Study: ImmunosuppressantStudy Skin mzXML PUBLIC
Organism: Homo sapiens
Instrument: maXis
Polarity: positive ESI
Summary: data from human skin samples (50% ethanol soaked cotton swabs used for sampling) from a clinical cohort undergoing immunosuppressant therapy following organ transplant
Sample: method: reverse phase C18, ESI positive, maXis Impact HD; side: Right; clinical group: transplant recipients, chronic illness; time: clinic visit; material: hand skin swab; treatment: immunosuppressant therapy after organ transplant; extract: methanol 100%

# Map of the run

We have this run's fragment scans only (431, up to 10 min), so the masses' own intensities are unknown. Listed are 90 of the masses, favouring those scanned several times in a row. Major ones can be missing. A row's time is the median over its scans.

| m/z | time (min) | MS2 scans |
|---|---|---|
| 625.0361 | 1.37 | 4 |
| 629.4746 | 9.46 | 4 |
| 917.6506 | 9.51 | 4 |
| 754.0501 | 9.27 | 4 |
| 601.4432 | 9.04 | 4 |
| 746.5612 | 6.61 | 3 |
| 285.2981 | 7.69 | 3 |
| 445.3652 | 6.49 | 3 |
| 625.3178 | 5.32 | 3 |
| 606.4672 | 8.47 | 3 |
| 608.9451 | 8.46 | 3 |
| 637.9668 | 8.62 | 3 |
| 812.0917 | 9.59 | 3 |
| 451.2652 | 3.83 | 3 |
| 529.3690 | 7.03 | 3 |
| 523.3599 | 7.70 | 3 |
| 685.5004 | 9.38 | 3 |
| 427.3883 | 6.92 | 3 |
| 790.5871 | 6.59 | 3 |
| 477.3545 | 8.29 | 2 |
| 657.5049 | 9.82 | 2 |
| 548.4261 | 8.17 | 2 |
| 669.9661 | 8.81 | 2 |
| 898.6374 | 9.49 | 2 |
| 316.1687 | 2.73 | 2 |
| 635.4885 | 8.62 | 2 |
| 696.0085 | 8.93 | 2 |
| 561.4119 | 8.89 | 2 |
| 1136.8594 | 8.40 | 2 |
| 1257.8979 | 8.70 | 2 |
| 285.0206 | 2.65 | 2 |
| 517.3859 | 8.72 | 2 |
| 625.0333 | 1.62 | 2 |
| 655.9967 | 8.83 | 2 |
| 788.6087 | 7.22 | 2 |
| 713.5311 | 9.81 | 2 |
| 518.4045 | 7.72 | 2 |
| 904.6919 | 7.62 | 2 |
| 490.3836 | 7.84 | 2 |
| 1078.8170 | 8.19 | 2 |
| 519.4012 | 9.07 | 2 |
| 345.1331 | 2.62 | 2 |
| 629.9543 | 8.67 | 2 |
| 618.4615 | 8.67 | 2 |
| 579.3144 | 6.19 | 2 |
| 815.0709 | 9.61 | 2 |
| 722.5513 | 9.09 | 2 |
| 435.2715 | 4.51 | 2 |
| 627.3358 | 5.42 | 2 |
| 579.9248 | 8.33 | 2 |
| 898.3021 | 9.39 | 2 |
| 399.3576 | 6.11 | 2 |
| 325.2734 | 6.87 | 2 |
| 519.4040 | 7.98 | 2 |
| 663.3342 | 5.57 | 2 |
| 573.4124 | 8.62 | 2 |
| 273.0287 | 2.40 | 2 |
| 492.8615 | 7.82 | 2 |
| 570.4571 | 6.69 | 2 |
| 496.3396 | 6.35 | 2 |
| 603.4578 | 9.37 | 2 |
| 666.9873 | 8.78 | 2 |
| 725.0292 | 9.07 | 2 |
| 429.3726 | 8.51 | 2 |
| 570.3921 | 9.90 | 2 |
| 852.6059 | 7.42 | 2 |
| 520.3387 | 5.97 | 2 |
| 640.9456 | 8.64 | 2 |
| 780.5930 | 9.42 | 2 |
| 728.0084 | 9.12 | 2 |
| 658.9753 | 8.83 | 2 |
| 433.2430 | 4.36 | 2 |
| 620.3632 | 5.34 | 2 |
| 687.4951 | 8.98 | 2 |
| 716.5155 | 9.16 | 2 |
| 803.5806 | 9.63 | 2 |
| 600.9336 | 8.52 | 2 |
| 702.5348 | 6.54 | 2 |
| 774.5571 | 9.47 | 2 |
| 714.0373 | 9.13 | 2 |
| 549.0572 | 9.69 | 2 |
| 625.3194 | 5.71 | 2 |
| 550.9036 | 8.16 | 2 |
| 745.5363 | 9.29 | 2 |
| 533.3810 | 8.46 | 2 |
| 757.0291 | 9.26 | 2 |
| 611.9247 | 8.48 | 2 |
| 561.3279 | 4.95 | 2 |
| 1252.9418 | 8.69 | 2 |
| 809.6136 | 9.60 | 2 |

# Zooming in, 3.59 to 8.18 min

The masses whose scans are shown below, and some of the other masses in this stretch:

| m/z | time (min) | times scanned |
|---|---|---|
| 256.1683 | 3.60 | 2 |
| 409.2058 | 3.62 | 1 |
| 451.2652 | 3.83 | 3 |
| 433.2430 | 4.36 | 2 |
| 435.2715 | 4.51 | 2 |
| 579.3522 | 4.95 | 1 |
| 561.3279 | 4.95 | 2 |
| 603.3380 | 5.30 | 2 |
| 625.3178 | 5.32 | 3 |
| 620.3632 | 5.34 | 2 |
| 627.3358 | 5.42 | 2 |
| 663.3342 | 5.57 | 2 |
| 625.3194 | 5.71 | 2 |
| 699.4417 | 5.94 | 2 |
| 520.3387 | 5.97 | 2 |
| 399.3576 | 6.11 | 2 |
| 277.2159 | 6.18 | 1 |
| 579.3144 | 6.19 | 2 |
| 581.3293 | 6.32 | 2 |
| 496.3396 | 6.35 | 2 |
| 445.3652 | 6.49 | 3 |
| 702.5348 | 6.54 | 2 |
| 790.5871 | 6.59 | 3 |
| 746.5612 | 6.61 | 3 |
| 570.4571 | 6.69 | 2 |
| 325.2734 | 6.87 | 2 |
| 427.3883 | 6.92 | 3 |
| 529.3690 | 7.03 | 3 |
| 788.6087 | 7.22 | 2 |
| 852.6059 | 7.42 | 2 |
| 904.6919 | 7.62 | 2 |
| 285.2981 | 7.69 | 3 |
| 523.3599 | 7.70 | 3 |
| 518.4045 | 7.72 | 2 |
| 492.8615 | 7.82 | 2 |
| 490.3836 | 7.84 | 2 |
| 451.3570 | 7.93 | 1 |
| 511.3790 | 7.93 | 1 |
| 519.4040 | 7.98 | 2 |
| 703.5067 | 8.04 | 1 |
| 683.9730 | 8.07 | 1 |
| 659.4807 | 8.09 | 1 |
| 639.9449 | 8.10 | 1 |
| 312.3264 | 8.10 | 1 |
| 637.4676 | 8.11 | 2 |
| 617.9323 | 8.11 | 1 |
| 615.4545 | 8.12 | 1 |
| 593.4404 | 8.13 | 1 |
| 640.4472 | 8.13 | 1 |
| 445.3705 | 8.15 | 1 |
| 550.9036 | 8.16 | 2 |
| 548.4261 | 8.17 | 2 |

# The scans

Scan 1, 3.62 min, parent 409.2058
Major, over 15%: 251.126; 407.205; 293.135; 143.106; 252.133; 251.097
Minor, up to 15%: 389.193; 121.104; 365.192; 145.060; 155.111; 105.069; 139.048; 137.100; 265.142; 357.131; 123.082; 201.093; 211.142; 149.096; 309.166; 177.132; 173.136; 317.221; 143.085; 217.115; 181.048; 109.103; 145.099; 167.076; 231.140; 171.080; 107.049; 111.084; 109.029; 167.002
Low-mass fragments fit 145.060 C5H9N2O3+, 105.069 C8H9+.

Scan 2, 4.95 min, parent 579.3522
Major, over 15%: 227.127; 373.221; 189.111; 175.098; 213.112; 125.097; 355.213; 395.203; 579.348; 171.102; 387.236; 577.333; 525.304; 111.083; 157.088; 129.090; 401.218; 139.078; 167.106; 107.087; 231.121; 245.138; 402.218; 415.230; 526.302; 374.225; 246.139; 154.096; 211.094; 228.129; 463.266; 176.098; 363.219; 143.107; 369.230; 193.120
Tentative composition C28H52NO11+. What was isolated is the M+1 isotope of that ion. Estimated probability 0.52.

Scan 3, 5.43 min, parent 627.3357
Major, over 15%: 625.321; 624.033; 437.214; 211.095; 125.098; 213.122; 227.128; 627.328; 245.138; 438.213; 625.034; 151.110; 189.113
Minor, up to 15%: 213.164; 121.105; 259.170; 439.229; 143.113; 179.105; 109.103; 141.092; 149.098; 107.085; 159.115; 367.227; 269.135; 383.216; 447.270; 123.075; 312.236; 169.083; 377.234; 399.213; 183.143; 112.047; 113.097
Low-mass fragments fit 141.092 C8H13O2+, 113.097 C7H13O+, 107.085 C8H11+.

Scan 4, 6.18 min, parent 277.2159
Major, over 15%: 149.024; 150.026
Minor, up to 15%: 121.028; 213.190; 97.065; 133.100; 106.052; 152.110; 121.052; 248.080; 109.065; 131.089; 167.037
Low-mass fragments fit 133.100 C10H13+, 109.065 C7H9O+, 97.065 C6H9O+.

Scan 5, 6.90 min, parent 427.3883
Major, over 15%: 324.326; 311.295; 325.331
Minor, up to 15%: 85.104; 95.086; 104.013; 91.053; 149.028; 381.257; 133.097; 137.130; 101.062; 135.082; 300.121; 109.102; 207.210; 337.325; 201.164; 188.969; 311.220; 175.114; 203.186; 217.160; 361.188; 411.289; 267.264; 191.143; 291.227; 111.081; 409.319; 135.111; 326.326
Ion C25H51N2O3+, likely [M+H]+ of C25H50N2O3; structure open. Estimated probability 0.95. Likely class: Carboxylic acids and derivatives.
Ranked candidates for C25H50N2O3 [M+H]+:
carboxymethyl-dimethyl-[3-(octadecanoylamino)propyl]azanium, CCCCCCCCCCCCCCCCCC(=O)NCCC[N+](C)(C)CC(=O)[O-]: 0.39
CC(C)CCCCCCCCCCCCCCC(=O)NCCC[N+](C)(C)CC(=O)[O-]: 0.06
none of these: 0.55
Peaks:
324.326 = C21H42NO+
311.295 = C20H39O2+
217.160 = C15H21O+
207.210 = C15H27+
201.164 = C15H21+
133.097 = C5H13N2O2+
95.086 = C7H11+

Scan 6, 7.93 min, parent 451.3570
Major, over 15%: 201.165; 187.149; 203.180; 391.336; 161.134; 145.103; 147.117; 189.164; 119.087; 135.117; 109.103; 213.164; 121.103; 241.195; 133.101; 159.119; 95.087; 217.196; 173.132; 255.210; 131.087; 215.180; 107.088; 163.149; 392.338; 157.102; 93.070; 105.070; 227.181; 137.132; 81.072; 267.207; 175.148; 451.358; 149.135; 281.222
Composition C31H47O2+; not identified further. Estimated probability 1.00. Likely class: Prenol lipids.
Peaks:
451.358 = precursor
391.336 = C29H43+ (C2H4O2 lost)
255.210 = C19H27+
241.195 = C18H25+
227.181 = C17H23+
217.196 = C16H25+
215.180 = C16H23+
213.164 = C16H21+
203.180 = C15H23+
201.165 = C15H21+
189.164 = C14H21+
187.149 = C14H19+
175.148 = C13H19+
173.132 = C13H17+
163.149 = C12H19+
157.102 = C12H13+
147.117 = C11H15+
137.132 = C10H17+
135.117 = C10H15+
133.101 = C10H13+
105.070 = C8H9+
95.087 = C7H11+
93.070 = C7H9+

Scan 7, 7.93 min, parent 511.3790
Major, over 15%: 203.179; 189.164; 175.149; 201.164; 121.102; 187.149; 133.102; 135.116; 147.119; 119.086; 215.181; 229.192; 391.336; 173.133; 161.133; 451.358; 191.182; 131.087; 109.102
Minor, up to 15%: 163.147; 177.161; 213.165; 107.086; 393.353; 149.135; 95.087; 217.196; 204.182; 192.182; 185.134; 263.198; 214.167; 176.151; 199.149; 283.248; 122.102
Composition C33H51O4+; not identified further. Estimated probability 1.00. Likely class: Prenol lipids.
Peaks:
451.358 = C31H47O2+ (C2H4O2 lost)
393.353 = C29H45+
391.336 = C29H43+
217.196 = C16H25+
215.181 = C16H23+
213.165 = C16H21+
203.179 = C15H23+
201.164 = C15H21+
199.149 = C15H19+
189.164 = C14H21+
187.149 = C14H19+
175.149 = C13H19+
173.133 = C13H17+
163.147 = C12H19+
161.133 = C12H17+
135.116 = C10H15+
133.102 = C10H13+
131.087 = C10H11+
121.102 = C9H13+
119.086 = C9H11+
107.086 = C8H11+

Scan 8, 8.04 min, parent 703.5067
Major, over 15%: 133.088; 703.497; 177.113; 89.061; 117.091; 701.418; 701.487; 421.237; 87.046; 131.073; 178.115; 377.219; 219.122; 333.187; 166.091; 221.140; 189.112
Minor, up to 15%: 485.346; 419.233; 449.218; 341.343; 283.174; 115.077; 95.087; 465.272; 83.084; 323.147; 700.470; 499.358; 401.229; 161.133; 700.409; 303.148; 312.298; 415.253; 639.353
Low-mass fragments fit 161.133 C12H17+, 117.091 C6H13O2+.

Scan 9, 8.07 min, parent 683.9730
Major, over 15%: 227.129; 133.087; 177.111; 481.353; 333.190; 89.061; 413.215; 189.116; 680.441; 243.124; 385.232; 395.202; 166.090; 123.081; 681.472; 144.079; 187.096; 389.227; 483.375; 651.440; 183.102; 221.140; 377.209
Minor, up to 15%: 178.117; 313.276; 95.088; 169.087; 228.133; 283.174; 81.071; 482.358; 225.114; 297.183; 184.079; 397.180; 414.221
Low-mass fragments fit 169.087 C9H13O3+, 133.087 C6H13O3+, 123.081 C8H11O+, 89.061 C4H9O2+. Possible markers: 133.087 (polyethylene glycol unit), 89.061 (polyethylene glycol unit).

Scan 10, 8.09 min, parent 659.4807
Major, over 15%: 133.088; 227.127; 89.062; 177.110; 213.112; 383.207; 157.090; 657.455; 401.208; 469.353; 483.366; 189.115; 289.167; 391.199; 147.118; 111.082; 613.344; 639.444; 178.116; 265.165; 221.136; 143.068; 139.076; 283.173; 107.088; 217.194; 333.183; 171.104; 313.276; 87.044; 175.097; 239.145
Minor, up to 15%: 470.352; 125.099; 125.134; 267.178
Low-mass fragments fit 139.076 C8H11O2+, 87.044 C4H7O2+.

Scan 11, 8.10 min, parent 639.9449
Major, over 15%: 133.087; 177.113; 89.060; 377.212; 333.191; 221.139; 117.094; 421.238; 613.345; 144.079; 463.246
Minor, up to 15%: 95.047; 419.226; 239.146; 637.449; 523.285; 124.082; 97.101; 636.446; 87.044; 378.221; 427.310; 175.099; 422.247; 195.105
Low-mass fragments fit 97.101 C7H13+, 89.060 C4H9O2+, 87.044 C4H7O2+. Possible markers: 89.060 (polyethylene glycol unit).

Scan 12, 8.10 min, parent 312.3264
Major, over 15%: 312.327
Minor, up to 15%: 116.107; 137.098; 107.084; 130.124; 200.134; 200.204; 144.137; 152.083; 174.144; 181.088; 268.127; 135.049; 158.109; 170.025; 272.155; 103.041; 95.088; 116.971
Tentative composition C20H42NO+.

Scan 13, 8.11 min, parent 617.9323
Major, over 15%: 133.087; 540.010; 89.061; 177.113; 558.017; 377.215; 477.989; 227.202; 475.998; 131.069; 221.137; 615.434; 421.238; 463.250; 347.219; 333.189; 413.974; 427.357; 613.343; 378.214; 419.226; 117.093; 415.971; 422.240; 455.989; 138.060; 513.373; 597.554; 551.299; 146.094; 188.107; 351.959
Low-mass fragments fit 133.087 C6H13O3+, 89.061 C4H9O2+. Possible markers: 133.087 (polyethylene glycol unit), 89.061 (polyethylene glycol unit).

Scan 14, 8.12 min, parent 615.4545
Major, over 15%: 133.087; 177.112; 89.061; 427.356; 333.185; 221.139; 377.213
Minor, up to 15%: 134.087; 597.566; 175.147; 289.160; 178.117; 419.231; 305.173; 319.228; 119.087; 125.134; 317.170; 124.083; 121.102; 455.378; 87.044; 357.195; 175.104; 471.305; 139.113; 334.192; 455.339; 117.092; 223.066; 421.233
Low-mass fragments fit 139.113 C9H15O+, 133.087 C6H13O3+, 121.102 C9H13+, 117.092 C6H13O2+, 89.061 C4H9O2+, 87.044 C4H7O2+. Possible markers: 133.087 (polyethylene glycol unit), 89.061 (polyethylene glycol unit).

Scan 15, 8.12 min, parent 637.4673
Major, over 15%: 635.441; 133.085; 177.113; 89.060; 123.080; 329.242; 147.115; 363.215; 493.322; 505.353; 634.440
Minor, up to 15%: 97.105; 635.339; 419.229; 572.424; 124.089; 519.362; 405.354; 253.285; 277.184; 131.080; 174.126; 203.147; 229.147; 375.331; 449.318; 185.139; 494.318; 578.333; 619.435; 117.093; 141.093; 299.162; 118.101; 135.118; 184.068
Tentative composition C37H65O8+.

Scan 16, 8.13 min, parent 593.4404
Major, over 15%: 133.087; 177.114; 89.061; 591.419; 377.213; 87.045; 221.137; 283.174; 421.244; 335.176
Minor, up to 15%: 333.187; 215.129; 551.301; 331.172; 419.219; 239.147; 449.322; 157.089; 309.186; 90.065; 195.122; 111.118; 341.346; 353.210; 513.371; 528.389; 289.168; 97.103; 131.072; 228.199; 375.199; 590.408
Tentative composition C35H61O7+. A better scan would help confirm this.

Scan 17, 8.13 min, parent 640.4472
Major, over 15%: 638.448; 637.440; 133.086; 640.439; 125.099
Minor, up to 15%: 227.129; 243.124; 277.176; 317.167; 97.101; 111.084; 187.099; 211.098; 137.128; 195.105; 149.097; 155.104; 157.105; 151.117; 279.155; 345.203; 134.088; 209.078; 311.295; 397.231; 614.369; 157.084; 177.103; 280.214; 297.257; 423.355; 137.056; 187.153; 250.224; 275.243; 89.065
Low-mass fragments fit 149.097 C10H13O+, 97.101 C7H13+.

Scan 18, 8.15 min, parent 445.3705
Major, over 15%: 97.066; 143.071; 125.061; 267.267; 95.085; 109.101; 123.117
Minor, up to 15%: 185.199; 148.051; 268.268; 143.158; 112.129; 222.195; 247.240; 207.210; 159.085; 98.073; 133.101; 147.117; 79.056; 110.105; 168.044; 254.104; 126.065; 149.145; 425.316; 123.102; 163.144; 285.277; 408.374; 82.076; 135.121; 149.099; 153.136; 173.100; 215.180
Low-mass fragments fit 147.117 C11H15+, 143.071 C7H11O3+, 133.101 C10H13+, 125.061 C7H9O2+, 123.117 C9H15+, 109.101 C8H13+, 95.085 C7H11+.

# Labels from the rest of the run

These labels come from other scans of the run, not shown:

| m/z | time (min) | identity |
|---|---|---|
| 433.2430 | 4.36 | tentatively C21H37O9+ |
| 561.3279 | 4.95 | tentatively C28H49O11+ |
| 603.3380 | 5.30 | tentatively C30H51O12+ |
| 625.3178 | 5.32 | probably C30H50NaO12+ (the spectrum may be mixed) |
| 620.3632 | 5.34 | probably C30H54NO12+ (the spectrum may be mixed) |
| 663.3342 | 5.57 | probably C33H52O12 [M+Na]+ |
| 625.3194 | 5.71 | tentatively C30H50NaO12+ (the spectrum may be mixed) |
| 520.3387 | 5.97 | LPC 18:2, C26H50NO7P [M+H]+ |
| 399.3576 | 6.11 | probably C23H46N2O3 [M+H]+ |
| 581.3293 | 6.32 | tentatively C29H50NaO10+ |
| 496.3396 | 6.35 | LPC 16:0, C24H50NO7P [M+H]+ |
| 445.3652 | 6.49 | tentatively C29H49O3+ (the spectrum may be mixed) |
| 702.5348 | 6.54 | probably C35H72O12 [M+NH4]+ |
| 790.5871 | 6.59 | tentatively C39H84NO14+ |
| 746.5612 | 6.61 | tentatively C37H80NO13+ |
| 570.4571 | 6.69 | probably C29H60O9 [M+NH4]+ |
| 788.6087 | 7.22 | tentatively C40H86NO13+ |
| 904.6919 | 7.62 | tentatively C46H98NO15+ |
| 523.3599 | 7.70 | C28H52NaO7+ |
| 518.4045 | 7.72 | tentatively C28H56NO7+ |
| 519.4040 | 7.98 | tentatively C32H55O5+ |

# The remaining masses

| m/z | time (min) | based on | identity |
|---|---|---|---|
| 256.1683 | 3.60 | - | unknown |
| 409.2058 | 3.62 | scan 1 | unknown |
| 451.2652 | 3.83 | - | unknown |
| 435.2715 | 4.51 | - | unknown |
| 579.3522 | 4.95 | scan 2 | perhaps an isotope peak of C28H52NO11+ |
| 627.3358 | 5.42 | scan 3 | unknown |
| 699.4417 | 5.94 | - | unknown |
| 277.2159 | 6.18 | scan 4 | unknown |
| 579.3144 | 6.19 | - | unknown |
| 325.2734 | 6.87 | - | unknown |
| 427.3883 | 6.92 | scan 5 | probably C25H50N2O3 [M+H]+ |
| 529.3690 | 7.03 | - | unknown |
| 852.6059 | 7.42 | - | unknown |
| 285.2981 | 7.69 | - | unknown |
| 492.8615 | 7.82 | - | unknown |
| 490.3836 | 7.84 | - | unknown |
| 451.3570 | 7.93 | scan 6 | C31H47O2+ |
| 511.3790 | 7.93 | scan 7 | C33H51O4+ |
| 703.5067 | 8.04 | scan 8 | unknown |
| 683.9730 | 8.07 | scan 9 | unknown |
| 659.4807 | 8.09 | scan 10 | unknown |
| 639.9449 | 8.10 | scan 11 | unknown |
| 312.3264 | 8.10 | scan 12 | tentatively C20H42NO+ |
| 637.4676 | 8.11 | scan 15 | tentatively C37H65O8+ |
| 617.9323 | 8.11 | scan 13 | unknown |
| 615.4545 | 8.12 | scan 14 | unknown |
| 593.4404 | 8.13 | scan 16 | tentatively C35H61O7+ |
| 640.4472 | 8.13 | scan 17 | unknown |
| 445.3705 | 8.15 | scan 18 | unknown |
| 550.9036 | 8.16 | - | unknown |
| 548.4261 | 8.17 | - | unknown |